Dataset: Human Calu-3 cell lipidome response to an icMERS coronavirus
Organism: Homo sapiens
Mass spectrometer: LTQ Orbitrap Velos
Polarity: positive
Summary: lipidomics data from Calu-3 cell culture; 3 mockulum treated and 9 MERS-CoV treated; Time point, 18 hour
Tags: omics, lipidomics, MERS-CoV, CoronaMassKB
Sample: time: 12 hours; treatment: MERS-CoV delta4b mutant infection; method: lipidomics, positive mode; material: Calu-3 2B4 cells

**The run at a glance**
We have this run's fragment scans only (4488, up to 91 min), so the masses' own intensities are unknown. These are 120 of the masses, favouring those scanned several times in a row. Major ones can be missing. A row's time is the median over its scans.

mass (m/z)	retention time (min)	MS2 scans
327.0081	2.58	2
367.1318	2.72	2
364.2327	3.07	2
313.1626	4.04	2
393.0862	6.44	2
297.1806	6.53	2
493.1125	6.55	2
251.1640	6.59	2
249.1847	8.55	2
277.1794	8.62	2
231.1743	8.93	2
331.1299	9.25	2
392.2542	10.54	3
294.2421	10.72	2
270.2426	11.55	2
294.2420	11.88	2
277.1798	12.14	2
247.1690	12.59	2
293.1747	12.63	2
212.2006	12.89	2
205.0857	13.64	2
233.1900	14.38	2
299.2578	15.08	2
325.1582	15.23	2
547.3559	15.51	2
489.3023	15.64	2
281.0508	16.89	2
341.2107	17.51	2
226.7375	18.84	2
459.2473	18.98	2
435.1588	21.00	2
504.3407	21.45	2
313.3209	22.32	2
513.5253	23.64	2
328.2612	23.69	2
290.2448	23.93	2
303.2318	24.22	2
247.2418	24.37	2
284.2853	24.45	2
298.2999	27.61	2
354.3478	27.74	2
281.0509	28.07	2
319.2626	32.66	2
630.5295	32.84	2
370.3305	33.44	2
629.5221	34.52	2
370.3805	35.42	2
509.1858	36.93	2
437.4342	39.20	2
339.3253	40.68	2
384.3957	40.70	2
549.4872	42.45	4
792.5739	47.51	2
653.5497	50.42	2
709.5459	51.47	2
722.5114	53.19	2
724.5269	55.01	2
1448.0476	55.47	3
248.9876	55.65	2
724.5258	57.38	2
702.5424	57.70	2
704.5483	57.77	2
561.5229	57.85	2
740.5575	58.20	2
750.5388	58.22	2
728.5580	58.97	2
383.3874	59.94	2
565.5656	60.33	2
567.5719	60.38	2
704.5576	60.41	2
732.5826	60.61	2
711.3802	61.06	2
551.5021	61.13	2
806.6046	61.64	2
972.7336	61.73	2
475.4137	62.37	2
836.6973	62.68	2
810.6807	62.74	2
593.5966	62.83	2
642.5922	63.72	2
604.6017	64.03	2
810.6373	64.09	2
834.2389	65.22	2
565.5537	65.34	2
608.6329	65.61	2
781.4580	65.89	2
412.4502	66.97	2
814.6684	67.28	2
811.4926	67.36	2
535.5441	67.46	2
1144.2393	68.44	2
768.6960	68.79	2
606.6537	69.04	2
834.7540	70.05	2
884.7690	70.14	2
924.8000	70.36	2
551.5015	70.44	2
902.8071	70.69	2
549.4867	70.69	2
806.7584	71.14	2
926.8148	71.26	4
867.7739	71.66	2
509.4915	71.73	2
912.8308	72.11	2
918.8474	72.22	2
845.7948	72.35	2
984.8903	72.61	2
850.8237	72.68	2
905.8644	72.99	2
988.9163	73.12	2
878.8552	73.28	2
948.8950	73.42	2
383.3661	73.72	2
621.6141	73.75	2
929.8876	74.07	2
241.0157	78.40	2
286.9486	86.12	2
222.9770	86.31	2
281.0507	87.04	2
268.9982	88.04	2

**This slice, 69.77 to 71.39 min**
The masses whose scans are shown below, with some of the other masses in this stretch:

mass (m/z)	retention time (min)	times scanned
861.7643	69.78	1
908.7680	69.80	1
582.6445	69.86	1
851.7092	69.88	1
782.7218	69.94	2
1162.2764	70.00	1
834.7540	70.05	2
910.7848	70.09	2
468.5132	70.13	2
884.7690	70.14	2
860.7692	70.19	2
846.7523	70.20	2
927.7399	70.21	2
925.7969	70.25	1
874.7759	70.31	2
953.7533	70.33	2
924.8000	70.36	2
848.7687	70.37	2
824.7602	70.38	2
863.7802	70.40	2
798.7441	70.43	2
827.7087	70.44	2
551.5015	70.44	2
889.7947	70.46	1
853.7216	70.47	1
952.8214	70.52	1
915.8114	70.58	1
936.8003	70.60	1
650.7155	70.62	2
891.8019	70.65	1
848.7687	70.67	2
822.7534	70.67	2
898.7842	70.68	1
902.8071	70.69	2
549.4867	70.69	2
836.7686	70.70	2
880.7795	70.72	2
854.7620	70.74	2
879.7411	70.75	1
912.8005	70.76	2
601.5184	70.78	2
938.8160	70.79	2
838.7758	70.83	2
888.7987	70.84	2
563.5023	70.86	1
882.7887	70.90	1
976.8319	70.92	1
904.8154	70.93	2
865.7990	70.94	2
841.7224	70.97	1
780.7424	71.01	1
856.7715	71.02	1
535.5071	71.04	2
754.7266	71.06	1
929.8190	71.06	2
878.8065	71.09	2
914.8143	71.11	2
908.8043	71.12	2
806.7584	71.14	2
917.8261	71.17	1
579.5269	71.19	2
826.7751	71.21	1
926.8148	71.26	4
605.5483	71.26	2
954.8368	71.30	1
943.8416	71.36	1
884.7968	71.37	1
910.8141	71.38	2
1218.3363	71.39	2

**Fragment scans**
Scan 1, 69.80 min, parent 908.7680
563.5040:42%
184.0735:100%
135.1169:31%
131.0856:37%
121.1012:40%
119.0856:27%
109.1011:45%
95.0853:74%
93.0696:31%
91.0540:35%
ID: Ion C58H102NO6+; neutral C58H98O6, RDBE 10; structure open.
Peaks:
  563.5040 = C36H67O4+
  135.1169 = C10H15+
  131.0856 = C10H11+
  121.1012 = C9H13+
  119.0856 = C9H11+
  109.1011 = C8H13+
  95.0853 = C7H11+
  93.0696 = C7H9+
  91.0540 = C7H7+

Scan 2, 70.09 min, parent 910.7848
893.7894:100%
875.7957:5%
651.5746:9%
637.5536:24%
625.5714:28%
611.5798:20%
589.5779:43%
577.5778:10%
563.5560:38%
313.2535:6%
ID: Tentative composition C58H104NO6+.

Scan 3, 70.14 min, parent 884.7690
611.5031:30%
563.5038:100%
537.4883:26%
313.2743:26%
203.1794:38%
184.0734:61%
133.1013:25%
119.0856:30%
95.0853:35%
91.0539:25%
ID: [M+NH4]+ of TG 53:5, C56H98O6 (rule-based lipid annotation). Sum composition; the individual chains are not resolved.
Peaks:
  611.5031 = C40H67O4+
  563.5038 = C36H67O4+
  537.4883 = C34H65O4+
  313.2743 = C19H37O3+
  203.1794 = C15H23+
  133.1013 = C10H13+
  119.0856 = C9H11+
  95.0853 = C7H11+
  91.0539 = C7H7+

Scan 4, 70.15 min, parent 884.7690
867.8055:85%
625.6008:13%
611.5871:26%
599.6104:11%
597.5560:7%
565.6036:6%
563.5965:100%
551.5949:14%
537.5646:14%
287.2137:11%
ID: Tentative composition C56H102NO6+.

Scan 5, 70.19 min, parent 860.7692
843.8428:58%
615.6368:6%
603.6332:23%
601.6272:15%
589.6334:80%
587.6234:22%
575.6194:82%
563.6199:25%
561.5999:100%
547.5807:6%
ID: Tentative composition C54H102NO6+.

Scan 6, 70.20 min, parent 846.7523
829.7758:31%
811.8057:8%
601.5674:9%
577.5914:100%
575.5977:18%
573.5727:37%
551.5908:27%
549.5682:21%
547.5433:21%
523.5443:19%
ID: Ion C53H100NO6+, likely [M+NH4]+ of C53H96O6; structure open. Confidence 0.73.
Peaks:
  577.5914 = C39H77O2+
  547.5433 = C37H71O2+
  523.5443 = C35H71O2+

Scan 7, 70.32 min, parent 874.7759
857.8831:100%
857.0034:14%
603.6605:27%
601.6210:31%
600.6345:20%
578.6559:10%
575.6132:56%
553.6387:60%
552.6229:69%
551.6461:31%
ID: Tentative composition C55H102NO6+. What was isolated is the M+2 isotope of that ion.

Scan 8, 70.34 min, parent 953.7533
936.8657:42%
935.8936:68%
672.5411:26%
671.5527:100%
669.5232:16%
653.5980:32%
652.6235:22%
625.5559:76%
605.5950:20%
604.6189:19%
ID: Ion formula C61H102NaO6+; adduct and structure open. This scan alone may not settle the call.

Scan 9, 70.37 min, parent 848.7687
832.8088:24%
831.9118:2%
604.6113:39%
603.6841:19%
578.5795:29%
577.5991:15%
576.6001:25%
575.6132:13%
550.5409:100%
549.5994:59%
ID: Tentative composition C53H102NO6+.

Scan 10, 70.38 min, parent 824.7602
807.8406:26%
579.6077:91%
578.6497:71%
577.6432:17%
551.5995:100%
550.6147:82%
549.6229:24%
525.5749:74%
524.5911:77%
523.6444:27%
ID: Tentative composition C51H100NO6+. What was isolated is the M+2 isotope of that ion.

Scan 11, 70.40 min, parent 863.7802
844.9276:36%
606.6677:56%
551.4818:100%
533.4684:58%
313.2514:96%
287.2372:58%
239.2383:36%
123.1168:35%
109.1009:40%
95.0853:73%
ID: By mass alone: 123.1168 C9H15+, 109.1009 C8H13+, 95.0853 C7H11+.

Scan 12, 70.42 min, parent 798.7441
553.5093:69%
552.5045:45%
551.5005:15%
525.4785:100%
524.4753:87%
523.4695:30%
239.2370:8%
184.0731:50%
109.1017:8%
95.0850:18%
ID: By mass alone: 109.1017 C8H13+, 95.0850 C7H11+.

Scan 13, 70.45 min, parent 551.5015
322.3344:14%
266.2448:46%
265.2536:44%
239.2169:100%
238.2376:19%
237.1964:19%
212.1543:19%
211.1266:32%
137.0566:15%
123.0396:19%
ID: Ion formula C35H67O4+; adduct and structure open. This scan alone may not settle the call.

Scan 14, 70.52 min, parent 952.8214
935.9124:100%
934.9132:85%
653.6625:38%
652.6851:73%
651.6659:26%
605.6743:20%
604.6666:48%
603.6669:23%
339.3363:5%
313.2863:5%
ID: Tentative composition C61H108NO6+. What was isolated is the M+2 isotope of that ion.

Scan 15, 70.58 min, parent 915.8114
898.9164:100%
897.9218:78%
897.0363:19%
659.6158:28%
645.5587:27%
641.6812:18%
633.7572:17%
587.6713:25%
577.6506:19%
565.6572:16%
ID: Tentative composition C57H107N2O6+. Another ion of the same compound would help confirm this.

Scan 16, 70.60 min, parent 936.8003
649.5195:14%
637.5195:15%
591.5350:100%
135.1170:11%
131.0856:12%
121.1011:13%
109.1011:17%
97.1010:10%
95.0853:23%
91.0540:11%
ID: Level 3: TG 57:7 | C60H102O6 | [M+NH4]+.
Peaks:
  649.5195 = C43H69O4+
  637.5195 = C42H69O4+
  591.5350 = C38H71O4+
  135.1170 = C10H15+
  131.0856 = C10H11+
  121.1011 = C9H13+
  109.1011 = C8H13+
  97.1010 = C7H13+
  95.0853 = C7H11+
  91.0540 = C7H7+

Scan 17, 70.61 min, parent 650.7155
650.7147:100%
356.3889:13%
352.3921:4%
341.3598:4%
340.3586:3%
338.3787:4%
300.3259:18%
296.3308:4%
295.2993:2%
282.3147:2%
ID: Candidate ion formulas, none certain: C44H92NO+, score 0.44.

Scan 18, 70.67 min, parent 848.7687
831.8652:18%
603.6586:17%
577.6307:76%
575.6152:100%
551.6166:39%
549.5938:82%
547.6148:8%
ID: Ion formula C53H102NO6+; adduct and structure open. This scan alone may not settle the call.

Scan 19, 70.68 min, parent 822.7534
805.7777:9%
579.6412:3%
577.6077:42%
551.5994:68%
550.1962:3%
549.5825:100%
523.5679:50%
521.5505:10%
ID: Tentative composition C51H100NO6+. This scan alone may not settle the call. Confidence 0.81.

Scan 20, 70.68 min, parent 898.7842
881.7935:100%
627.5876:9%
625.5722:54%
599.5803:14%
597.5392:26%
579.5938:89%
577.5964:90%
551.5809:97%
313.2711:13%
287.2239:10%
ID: Tentative composition C57H104NO6+.

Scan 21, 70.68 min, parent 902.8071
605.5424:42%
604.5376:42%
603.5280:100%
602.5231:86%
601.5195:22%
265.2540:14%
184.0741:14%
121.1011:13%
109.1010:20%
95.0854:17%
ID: By mass alone: 121.1011 C9H13+, 109.1010 C8H13+, 95.0854 C7H11+.

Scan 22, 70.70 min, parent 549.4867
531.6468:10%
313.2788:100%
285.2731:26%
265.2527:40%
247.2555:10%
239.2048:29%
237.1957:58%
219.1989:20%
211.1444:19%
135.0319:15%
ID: Tentative composition C35H65O4+. This scan alone may not settle the call.

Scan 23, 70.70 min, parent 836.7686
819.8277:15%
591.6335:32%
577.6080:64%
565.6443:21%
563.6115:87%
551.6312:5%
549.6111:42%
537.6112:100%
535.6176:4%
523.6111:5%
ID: Tentative composition C52H102NO6+. This scan alone may not settle the call.

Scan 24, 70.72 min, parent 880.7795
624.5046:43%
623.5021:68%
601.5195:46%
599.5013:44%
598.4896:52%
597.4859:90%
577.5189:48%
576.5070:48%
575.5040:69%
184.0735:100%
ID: Not annotated.

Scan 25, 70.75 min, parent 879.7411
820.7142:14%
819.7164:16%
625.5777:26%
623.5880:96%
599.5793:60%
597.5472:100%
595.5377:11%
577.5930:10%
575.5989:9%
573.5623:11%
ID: Ion formula C55H100NaO6+; adduct and structure open. This scan alone may not settle the call.

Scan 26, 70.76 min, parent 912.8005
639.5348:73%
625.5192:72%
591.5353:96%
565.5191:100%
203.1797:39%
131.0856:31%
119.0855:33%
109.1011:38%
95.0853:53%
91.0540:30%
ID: triacylglycerol; TG 55:5; C58H102O6; [M+NH4]+.
Peaks:
  639.5348 = C42H71O4+
  625.5192 = C41H69O4+
  591.5353 = C38H71O4+
  565.5191 = C36H69O4+
  203.1797 = C15H23+
  131.0856 = C10H11+
  119.0855 = C9H11+
  109.1011 = C8H13+
  95.0853 = C7H11+
  91.0540 = C7H7+

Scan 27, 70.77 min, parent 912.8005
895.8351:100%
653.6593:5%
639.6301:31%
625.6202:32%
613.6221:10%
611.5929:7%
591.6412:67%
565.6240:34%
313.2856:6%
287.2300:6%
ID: Tentative composition C58H106NO6+.

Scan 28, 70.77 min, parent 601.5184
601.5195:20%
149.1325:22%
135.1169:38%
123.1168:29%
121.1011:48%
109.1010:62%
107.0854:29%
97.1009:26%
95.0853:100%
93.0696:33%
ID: Tentative composition C39H69O4+. Confidence 0.85.
Peaks:
  601.5195 = precursor
  149.1325 = C11H17+
  135.1169 = C10H15+
  123.1168 = C9H15+
  121.1011 = C9H13+
  109.1010 = C8H13+
  107.0854 = C8H11+
  97.1009 = C7H13+
  95.0853 = C7H11+
  93.0696 = C7H9+

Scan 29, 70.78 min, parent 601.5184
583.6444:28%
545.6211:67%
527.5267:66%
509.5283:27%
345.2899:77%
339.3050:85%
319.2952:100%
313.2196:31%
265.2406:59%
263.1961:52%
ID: Tentative composition C39H69O4+.

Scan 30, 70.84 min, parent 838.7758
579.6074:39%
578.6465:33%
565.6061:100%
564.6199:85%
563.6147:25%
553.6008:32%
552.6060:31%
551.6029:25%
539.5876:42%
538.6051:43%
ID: Ion formula C52H102NO6+; adduct and structure open. What was isolated is the M+2 isotope of that ion.

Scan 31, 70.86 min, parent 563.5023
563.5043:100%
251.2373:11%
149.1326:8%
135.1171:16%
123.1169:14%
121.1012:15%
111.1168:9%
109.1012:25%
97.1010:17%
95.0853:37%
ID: Ion formula C36H67O4+; adduct and structure open. Confidence 0.99.
Peaks:
  563.5043 = precursor
  251.2373 = C17H31O+
  149.1326 = C11H17+
  135.1171 = C10H15+
  123.1169 = C9H15+
  121.1012 = C9H13+
  111.1168 = C8H15+
  109.1012 = C8H13+
  97.1010 = C7H13+
  95.0853 = C7H11+

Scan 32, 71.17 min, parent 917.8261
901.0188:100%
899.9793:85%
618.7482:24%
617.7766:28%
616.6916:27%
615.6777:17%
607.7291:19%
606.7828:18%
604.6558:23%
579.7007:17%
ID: Tentative composition C57H109N2O6+. This scan alone may not settle the call.

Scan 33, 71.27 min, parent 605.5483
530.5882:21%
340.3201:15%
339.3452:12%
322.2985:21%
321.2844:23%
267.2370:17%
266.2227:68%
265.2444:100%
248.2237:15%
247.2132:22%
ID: Ion formula C39H73O4+; adduct and structure open. This scan alone may not settle the call.

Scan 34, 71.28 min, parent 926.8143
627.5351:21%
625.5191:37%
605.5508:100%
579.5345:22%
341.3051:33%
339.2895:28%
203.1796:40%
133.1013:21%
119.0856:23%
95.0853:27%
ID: Lipid: TG 56:5 (C59H104O6, [M+NH4]+).
Peaks:
  627.5351 = C41H71O4+
  625.5191 = C41H69O4+
  605.5508 = C39H73O4+
  579.5345 = C37H71O4+
  341.3051 = C21H41O3+
  339.2895 = C21H39O3+
  203.1796 = C15H23+
  133.1013 = C10H13+
  119.0856 = C9H11+
  95.0853 = C7H11+

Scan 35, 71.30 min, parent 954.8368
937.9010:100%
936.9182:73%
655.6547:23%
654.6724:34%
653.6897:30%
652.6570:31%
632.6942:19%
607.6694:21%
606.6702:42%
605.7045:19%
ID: Ion formula C61H110NO6+; adduct and structure open. What was isolated is the M+2 isotope of that ion.

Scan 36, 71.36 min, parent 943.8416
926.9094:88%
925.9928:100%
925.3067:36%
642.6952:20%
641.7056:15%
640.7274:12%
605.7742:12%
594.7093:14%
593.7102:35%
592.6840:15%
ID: Tentative composition C59H111N2O6+. Another ion of the same compound would help confirm this.

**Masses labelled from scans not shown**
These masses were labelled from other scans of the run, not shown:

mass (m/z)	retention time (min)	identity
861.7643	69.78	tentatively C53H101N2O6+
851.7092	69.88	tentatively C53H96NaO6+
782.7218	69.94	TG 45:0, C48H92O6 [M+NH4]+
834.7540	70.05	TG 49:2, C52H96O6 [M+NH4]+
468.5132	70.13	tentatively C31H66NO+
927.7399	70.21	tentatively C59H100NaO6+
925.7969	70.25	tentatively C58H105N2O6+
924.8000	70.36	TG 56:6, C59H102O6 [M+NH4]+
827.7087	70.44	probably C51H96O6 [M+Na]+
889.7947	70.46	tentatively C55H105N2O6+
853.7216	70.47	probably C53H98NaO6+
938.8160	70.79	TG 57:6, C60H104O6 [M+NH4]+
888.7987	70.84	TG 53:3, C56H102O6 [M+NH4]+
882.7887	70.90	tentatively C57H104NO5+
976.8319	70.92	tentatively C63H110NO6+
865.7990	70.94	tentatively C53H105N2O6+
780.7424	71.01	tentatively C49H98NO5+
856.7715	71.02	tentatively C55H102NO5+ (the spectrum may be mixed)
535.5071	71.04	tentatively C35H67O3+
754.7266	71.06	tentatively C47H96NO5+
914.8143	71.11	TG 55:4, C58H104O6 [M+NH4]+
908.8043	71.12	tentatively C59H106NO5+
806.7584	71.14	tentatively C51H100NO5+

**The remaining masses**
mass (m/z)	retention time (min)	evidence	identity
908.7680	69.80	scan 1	C58H102NO6+
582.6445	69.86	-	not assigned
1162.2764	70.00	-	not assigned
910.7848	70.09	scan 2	tentatively C58H104NO6+
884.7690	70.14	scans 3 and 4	TG 53:5, C56H98O6 [M+NH4]+
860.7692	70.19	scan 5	tentatively C54H102NO6+
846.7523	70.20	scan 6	probably C53H96O6 [M+NH4]+
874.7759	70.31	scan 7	perhaps an isotope peak of C55H102NO6+
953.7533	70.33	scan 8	probably C61H102NaO6+
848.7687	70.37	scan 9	tentatively C53H102NO6+
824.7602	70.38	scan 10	perhaps an isotope peak of C51H100NO6+
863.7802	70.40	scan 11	not assigned
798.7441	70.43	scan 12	not assigned
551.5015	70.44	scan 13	probably C35H67O4+
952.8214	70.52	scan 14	perhaps an isotope peak of C61H108NO6+
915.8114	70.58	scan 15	tentatively C57H107N2O6+
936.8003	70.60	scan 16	TG 57:7, C60H102O6 [M+NH4]+
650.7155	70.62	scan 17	not assigned
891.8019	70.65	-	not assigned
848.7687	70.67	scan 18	probably C53H102NO6+
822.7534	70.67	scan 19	tentatively C51H100NO6+
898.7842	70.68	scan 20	tentatively C57H104NO6+
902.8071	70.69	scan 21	not assigned
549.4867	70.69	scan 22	tentatively C35H65O4+
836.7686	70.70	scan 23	tentatively C52H102NO6+
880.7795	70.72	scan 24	not assigned
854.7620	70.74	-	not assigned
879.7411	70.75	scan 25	probably C55H100NaO6+
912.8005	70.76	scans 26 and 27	TG 55:5, C58H102O6 [M+NH4]+
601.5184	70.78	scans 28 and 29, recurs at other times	tentatively C39H69O4+ (perhaps background, or a peak's tail)
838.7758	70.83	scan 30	perhaps an isotope peak of C52H102NO6+
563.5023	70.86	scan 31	C36H67O4+
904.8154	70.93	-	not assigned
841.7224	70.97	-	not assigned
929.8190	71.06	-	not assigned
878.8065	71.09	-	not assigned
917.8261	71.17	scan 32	tentatively C57H109N2O6+
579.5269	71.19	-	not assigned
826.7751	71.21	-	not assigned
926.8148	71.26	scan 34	TG 56:5, C59H104O6 [M+NH4]+
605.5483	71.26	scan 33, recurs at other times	probably C39H73O4+ (perhaps background, or a peak's tail)
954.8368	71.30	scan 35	perhaps an isotope peak of C61H110NO6+
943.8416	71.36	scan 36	tentatively C59H111N2O6+
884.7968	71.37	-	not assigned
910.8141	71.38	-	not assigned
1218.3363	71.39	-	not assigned